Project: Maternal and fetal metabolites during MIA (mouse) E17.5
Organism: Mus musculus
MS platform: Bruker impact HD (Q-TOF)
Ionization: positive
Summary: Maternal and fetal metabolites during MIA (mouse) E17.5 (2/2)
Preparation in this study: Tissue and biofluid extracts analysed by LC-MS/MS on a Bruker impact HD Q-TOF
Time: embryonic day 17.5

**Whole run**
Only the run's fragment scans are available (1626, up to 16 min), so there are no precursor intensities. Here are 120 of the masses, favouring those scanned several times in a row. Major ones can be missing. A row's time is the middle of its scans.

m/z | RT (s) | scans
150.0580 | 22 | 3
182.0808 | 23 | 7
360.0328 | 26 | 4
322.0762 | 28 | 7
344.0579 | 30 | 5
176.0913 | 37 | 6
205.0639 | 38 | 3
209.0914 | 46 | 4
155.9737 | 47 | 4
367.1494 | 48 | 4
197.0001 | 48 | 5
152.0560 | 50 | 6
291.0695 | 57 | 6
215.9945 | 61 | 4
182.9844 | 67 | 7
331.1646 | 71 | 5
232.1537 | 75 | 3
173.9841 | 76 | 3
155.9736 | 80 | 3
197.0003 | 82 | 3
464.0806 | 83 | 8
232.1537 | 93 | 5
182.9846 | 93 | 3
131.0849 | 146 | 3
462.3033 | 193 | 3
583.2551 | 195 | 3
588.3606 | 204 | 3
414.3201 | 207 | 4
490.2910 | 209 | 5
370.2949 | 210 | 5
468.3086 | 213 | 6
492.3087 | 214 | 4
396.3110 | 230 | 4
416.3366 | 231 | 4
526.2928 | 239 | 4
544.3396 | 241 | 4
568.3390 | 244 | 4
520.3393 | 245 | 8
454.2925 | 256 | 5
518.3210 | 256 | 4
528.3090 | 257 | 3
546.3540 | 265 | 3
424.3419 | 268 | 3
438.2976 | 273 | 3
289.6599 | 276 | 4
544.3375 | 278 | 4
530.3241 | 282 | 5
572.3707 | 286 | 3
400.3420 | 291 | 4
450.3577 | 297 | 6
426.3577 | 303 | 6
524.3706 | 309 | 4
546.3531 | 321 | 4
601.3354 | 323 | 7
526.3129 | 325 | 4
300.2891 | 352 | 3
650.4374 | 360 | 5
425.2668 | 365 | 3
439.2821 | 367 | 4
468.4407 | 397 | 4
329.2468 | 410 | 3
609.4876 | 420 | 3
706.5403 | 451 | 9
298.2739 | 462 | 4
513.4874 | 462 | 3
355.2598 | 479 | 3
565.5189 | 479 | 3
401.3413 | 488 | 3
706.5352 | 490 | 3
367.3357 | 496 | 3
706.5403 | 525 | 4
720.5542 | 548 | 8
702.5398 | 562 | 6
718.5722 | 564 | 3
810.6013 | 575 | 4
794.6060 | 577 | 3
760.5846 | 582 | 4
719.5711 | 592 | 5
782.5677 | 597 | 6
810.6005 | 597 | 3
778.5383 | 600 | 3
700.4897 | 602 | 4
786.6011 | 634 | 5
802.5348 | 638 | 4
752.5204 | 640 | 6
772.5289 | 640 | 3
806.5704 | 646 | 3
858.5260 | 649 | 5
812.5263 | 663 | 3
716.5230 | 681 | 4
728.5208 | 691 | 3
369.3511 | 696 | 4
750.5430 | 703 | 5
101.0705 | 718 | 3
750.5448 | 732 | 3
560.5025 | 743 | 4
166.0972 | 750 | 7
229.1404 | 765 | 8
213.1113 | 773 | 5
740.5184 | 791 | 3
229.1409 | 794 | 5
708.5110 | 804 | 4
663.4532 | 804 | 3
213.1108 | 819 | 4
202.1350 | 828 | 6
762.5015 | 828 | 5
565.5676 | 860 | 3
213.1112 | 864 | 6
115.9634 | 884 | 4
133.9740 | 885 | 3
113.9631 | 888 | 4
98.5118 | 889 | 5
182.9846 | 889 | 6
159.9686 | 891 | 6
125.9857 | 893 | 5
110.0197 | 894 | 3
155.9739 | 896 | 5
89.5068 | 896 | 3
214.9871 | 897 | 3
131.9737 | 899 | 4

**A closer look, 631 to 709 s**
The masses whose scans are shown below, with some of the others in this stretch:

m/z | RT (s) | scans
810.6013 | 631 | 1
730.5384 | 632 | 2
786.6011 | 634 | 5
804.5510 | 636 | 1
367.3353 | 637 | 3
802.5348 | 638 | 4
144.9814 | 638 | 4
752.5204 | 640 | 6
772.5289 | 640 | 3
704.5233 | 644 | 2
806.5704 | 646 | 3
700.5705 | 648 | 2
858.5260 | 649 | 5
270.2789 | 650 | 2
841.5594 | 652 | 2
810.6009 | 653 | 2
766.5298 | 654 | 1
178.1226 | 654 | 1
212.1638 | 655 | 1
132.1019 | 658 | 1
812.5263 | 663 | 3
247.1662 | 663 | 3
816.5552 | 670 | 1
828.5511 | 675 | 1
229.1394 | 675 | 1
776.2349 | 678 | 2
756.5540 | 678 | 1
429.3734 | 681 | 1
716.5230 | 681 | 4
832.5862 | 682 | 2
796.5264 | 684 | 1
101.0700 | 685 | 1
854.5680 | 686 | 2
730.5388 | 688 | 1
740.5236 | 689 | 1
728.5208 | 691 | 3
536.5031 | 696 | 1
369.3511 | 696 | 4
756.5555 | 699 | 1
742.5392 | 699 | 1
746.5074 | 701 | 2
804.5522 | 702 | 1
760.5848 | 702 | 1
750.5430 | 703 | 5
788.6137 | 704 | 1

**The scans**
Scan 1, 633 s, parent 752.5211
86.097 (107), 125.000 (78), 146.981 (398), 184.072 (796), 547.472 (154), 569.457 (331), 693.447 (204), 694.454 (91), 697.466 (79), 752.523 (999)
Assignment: Composition C40H76NNaO8P+; not identified further. Estimated probability 0.94. Likely class: Glycerophospholipids. This ion alone may not settle the call.

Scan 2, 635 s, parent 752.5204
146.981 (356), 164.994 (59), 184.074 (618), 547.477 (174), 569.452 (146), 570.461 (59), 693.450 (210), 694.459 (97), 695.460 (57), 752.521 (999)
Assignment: Composition C40H76NNaO8P+; not identified further. Estimated probability 0.95. Likely class: Glycerophospholipids. This ion alone may not settle the call.

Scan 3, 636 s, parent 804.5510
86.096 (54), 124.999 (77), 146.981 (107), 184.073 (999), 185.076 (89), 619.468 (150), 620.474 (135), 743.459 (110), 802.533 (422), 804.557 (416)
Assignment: Fragment formulas: 184.073 C5H15NO4P+, 124.999 C2H6O4P+, 86.096 C5H12N+. C46H79NO8P+; most likely C46H78NO8P as [M+H]+. No structure assigned. Estimated probability 0.92. Likely class: Glycerophospholipids.

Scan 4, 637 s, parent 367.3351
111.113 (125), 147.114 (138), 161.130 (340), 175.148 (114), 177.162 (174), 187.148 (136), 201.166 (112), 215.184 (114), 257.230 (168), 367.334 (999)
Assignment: Assigned product ions: 187.148 C14H19+, 175.148 C13H19+. Composition C27H43+; not identified further. Some main peaks are unassigned, so the spectrum may be mixed.

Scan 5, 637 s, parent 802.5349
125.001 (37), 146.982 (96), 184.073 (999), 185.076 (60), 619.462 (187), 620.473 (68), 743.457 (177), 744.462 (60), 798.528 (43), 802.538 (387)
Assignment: Assigned ions: 743.457 C41H69NaO8P+, 620.473 C35H68NNaO4P+. Composition C44H78NNaO8P+; not identified further. Estimated probability 0.94. Likely class: Glycerophospholipids.

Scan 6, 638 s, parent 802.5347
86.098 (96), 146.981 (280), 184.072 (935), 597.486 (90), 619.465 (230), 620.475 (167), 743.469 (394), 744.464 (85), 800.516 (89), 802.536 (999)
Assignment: Composition C44H78NNaO8P+; not identified further. Estimated probability 0.94. Likely class: Glycerophospholipids.

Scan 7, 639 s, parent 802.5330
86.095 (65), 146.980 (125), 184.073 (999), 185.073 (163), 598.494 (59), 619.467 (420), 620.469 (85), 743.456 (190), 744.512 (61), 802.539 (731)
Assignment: Composition C44H78NNaO8P+; not identified further. Estimated probability 0.94. Likely class: Glycerophospholipids.

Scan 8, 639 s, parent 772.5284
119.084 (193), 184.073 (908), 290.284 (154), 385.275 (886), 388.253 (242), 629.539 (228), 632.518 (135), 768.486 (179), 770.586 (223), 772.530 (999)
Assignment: Peaks explained: 632.518 C39H71NO3P+, 290.284 C20H36N+, 184.073 C5H15NO4P+. Composition C45H75NO7P+; not identified further. Estimated probability 0.96. Likely class: Glycerophospholipids.

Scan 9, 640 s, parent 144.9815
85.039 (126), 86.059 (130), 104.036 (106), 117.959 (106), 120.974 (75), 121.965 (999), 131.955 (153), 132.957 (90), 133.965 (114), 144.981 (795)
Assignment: Tentative composition C2H7ClO3P+. Some main peaks are unassigned, so the spectrum may be mixed.

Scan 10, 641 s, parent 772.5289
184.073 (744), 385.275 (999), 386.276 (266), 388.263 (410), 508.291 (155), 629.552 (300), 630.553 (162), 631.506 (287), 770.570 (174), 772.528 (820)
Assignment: Composition C45H75NO7P+; not identified further. Estimated probability 0.93. Likely class: Glycerophospholipids.

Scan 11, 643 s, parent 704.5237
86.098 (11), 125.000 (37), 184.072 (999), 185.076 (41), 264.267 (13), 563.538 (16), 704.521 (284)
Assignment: Lipid: PC 30:1 (C38H74NO8P, [M+H]+).

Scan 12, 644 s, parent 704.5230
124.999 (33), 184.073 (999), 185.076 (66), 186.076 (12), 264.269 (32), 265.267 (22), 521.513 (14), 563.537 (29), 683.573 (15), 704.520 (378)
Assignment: Fragments are those of a phosphatidylcholine. Mass fits PC 30:1, C38H74NO8P, as [M+H]+.

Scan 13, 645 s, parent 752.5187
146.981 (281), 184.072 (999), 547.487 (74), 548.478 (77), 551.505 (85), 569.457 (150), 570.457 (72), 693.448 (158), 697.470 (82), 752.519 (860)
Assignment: Fragments: 693.448 C39H66O8P+, 569.457 C37H61O4+, 548.478 C31H67NO4P+, 184.072 C5H15NO4P+. Tentative composition C42H75NO8P+. Estimated probability 0.50.

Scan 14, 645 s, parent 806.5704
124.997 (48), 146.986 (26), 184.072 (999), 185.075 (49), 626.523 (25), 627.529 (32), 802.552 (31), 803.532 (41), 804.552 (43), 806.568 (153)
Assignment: C46H81NO8P+; most likely C46H80NO8P as [M+H]+. No structure assigned. Estimated probability 0.92. Likely class: Glycerophospholipids.

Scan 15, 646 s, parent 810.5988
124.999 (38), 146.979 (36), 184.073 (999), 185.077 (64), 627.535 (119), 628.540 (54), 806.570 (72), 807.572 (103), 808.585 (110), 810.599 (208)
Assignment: Assigned ions: 627.535 C41H71O4+, 184.073 C5H15NO4P+. C46H85NO8P+; most likely C46H84NO8P as [M+H]+. No structure assigned. Estimated probability 0.97. Likely class: Glycerophospholipids.

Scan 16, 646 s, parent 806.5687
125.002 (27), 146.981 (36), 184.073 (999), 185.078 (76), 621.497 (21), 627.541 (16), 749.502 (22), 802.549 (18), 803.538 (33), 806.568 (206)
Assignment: C46H81NO8P+; most likely C46H80NO8P as [M+H]+. No structure assigned. Estimated probability 0.91. Likely class: Glycerophospholipids.

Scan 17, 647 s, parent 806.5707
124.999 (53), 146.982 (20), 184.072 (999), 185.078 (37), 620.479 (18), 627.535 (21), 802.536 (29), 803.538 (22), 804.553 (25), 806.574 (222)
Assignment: Fragment formulas: 184.072 C5H15NO4P+, 124.999 C2H6O4P+. C46H81NO8P+; most likely C46H80NO8P as [M+H]+. No structure assigned. Estimated probability 0.93. Likely class: Glycerophospholipids.

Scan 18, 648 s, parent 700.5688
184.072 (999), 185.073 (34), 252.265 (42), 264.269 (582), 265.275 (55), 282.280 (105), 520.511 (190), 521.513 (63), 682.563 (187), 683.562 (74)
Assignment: HexCer 18:1;O2/16:0, C40H77NO8, [M+H]+; hexosylceramide by its class-specific fragments.

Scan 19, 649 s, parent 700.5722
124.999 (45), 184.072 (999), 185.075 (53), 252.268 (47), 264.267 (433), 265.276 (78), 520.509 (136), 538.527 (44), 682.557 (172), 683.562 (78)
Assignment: Peaks explained: 682.557 C40H76NO7+, 264.267 C18H34N+. Level 3: HexCer 18:1;O2/16:0 | C40H77NO8 | [M+H]+. Double-bond positions are not determined.

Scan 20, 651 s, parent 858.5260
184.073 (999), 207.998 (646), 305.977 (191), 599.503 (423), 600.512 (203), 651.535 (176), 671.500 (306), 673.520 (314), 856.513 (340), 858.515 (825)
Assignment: Fragment formulas: 651.535 C43H71O4+, 599.503 C39H67O4+. phosphatidylserine; PS 42:9; C48H76NO10P; [M+H]+.

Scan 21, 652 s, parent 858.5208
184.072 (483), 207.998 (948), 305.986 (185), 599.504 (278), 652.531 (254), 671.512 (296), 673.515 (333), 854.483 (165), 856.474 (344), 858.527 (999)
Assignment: Probably PS 40:6, C46H78NO10P, as [M+Na]+. This ion alone may not settle the call. Estimated probability 0.78.

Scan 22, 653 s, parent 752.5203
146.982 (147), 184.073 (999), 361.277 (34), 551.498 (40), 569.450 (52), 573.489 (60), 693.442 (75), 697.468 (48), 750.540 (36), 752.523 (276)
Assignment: Assigned ions: 693.442 C37H67NaO8P+, 146.982 C2H5NaO4P+. Composition C40H76NNaO8P+; not identified further. Estimated probability 0.98. Likely class: Glycerophospholipids.

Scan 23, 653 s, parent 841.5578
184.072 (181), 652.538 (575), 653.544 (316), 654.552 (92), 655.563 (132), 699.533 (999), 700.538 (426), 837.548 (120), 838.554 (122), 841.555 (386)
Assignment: Tentative composition C49H79NO8P+. What was isolated is the M+1 isotope of that ion. Estimated probability 0.59.

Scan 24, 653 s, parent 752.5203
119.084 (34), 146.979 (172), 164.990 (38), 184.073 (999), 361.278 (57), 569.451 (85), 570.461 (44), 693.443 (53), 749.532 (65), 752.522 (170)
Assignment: Composition C40H76NNaO8P+; not identified further. Estimated probability 0.98. Likely class: Glycerophospholipids.

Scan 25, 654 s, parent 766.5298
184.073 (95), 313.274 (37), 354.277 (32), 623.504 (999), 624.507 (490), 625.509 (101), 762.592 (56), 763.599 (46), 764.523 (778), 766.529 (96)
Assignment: Tentative composition C43H75NO8P+. What was isolated is the M+2 isotope of that ion. Estimated probability 0.72.

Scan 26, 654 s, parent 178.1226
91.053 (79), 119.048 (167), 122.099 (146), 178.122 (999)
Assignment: Peaks explained: 119.048 C8H7O+, 91.053 C7H7+. Composition C11H16NO+; not identified further. Estimated probability 0.92.

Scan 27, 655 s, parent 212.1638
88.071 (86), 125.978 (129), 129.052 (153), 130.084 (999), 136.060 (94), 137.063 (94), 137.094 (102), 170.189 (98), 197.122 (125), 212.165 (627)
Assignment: Composition C12H22NO2+; not identified further. A better scan would help confirm this. Some main peaks are unassigned, so the spectrum may be mixed.

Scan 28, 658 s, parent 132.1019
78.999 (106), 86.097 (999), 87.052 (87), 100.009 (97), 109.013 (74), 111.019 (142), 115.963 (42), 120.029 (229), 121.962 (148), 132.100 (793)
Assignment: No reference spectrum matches. Formula candidates: C6H14NO2+, score 0.23. Neutral losses: CH2O2 to 86.097. By mass alone: 86.097 C5H12N+.

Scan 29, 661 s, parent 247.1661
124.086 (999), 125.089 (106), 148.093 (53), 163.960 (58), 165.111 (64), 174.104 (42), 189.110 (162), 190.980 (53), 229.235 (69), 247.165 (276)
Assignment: Composition C12H19N6+; not identified further. A better scan would help confirm this. Estimated probability 0.96.

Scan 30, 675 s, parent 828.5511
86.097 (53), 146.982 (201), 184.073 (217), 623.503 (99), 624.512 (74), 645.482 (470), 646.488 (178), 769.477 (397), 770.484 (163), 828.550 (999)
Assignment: Assigned ions: 769.477 C43H71NaO8P+, 86.097 C5H12N+. Composition C46H80NNaO8P+; not identified further. Estimated probability 0.98. Likely class: Glycerophospholipids.

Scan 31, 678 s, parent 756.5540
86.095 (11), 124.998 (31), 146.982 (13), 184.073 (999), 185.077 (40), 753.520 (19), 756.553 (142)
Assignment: Lipid: PC 34:3 (C42H78NO8P, [M+H]+).

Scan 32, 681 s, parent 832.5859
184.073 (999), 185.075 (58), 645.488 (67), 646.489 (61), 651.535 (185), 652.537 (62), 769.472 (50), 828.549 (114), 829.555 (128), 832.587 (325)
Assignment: Assigned ions: 651.535 C43H71O4+, 184.073 C5H15NO4P+. C48H83NO8P+; most likely C48H82NO8P as [M+H]+. No structure assigned. Estimated probability 0.93. Likely class: Glycerophospholipids.

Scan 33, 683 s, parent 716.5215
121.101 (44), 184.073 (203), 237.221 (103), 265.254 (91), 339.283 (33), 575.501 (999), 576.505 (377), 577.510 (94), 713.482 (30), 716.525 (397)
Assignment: Assigned ions: 575.501 C37H67O4+, 237.221 C16H29O+, 184.073 C5H15NO4P+. Composition C39H75NO8P+; not identified further. Estimated probability 1.00. Likely class: Glycerophospholipids.

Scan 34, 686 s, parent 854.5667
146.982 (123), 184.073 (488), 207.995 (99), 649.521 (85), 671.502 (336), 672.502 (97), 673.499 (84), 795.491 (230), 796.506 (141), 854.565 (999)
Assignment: Comes out with scan 32, and together they fit one molecule, C48H82NO8P, as [M+H]+ there and [M+Na]+ here. The ion is then C48H82NNaO8P+.

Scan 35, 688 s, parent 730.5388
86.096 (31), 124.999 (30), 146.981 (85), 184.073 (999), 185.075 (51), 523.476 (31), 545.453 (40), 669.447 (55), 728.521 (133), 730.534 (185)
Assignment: C40H77NO8P+; most likely C40H76NO8P as [M+H]+. No structure assigned. Estimated probability 0.96. Likely class: Glycerophospholipids.

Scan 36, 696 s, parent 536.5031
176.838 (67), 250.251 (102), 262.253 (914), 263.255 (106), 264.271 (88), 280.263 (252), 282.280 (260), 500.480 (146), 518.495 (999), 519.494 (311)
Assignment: Assigned ions: 518.495 C34H64NO2+, 282.280 C18H36NO+, 262.253 C18H32N+. C34H66NO3+; most likely C34H65NO3 as [M+H]+. No structure assigned. Estimated probability 0.95. Likely class: Sphingolipids.

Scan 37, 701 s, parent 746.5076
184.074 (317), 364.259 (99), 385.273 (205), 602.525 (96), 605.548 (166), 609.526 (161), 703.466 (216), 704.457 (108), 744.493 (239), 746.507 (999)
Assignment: Tentative composition C41H74NNaO7P+. Estimated probability 0.82. Likely class: Glycerophospholipids. A better scan would help confirm this.

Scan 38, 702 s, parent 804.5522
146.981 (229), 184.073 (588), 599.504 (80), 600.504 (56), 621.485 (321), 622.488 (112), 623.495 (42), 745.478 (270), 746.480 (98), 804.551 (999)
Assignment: Fragments: 745.478 C41H71NaO8P+, 599.504 C39H67O4+, 146.981 C2H5NaO4P+. Composition C44H80NNaO8P+; not identified further. Estimated probability 0.98. Likely class: Glycerophospholipids.

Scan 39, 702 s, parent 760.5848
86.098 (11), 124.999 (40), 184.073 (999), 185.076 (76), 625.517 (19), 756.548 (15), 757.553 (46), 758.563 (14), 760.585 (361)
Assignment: Assigned product ions: 184.073 C5H15NO4P+, 124.999 C2H6O4P+. phosphatidylcholine; PC 34:1; C42H82NO8P; [M+H]+. Sum composition; the individual chains are not resolved.

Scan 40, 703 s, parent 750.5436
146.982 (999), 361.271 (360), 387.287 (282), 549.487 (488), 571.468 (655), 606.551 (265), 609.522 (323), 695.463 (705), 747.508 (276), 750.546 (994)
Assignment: Assigned ions: 571.468 C37H63O4+, 549.487 C35H65O4+, 387.287 C25H39O3+, 361.271 C23H37O3+. Tentative composition C43H77NO7P+. Estimated probability 0.78. Likely class: Glycerophospholipids.

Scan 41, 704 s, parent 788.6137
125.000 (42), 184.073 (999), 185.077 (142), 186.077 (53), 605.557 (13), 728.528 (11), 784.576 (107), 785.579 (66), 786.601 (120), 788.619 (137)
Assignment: Fragments: 184.073 C5H15NO4P+, 125.000 C2H6O4P+. Level 3: PC 36:1 | C44H86NO8P | [M+H]+.

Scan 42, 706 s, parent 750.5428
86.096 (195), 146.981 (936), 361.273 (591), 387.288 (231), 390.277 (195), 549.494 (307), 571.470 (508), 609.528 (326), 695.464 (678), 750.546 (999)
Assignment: Peaks explained: 571.470 C37H63O4+, 387.288 C25H39O3+, 361.273 C23H37O3+, 86.096 C5H12N+. Tentative composition C43H77NO7P+.

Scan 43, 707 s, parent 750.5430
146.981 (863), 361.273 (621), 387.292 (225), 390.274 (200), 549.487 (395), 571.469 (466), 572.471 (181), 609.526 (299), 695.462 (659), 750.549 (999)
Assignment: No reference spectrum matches. No formula scored well. Neutral losses: C2H8NO4P to 609.526.

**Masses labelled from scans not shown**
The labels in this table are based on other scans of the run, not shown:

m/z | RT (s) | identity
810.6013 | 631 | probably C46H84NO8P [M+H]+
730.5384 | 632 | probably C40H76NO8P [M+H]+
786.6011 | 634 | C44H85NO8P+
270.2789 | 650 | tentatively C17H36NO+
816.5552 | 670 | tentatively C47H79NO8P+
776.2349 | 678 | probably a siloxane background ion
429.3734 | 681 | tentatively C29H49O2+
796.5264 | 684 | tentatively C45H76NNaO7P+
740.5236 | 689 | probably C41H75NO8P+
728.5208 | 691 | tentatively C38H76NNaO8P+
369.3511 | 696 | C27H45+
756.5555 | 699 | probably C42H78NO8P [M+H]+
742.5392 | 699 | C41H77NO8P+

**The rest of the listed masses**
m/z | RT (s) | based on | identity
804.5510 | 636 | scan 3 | probably C46H78NO8P [M+H]+
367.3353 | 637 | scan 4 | probably C27H43+ (the spectrum may be mixed)
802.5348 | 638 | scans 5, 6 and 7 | C44H78NNaO8P+
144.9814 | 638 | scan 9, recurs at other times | tentatively C2H7ClO3P+ (the spectrum may be mixed) (perhaps background, or a peak's tail)
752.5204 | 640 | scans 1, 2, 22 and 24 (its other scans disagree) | probably C40H76NNaO8P+
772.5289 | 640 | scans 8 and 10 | C45H75NO7P+
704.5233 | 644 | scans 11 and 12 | PC 30:1, C38H74NO8P [M+H]+
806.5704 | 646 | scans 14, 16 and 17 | probably C46H80NO8P [M+H]+
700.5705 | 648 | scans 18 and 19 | HexCer 18:1;O2/16:0, C40H77NO8 [M+H]+
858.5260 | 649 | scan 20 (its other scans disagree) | PS 42:9, C48H76NO10P [M+H]+
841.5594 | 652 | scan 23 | perhaps an isotope peak of C49H79NO8P+
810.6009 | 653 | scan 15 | probably C46H84NO8P [M+H]+
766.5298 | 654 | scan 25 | perhaps an isotope peak of C43H75NO8P+
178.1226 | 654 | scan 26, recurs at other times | C11H16NO+ (perhaps background, or a peak's tail)
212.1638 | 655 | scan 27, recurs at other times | probably C12H22NO2+ (the spectrum may be mixed) (perhaps background, or a peak's tail)
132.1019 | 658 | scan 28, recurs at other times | not assigned (perhaps background, or a peak's tail)
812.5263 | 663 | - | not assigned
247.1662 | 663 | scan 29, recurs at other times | probably C12H19N6+ (perhaps background, or a peak's tail)
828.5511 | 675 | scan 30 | C46H80NNaO8P+
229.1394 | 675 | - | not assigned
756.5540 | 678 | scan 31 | PC 34:3, C42H78NO8P [M+H]+
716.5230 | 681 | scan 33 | C39H75NO8P+
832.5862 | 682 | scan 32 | probably C48H82NO8P [M+H]+
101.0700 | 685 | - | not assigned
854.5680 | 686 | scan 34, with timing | probably [M+Na]+ of the molecule that gives 832.5862 (C48H82NO8P)
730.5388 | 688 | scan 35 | probably C40H76NO8P [M+H]+
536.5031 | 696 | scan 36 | probably C34H65NO3 [M+H]+
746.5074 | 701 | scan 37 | tentatively C41H74NNaO7P+
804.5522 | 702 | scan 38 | C44H80NNaO8P+
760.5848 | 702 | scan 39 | PC 34:1, C42H82NO8P [M+H]+
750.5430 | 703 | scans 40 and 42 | tentatively C43H77NO7P+
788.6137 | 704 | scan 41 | PC 36:1, C44H86NO8P [M+H]+

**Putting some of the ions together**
- At 682 s, 2 masses probably come from one molecule, C48H82NO8P: 832.5862 [M+H]+ and 854.5680 [M+Na]+.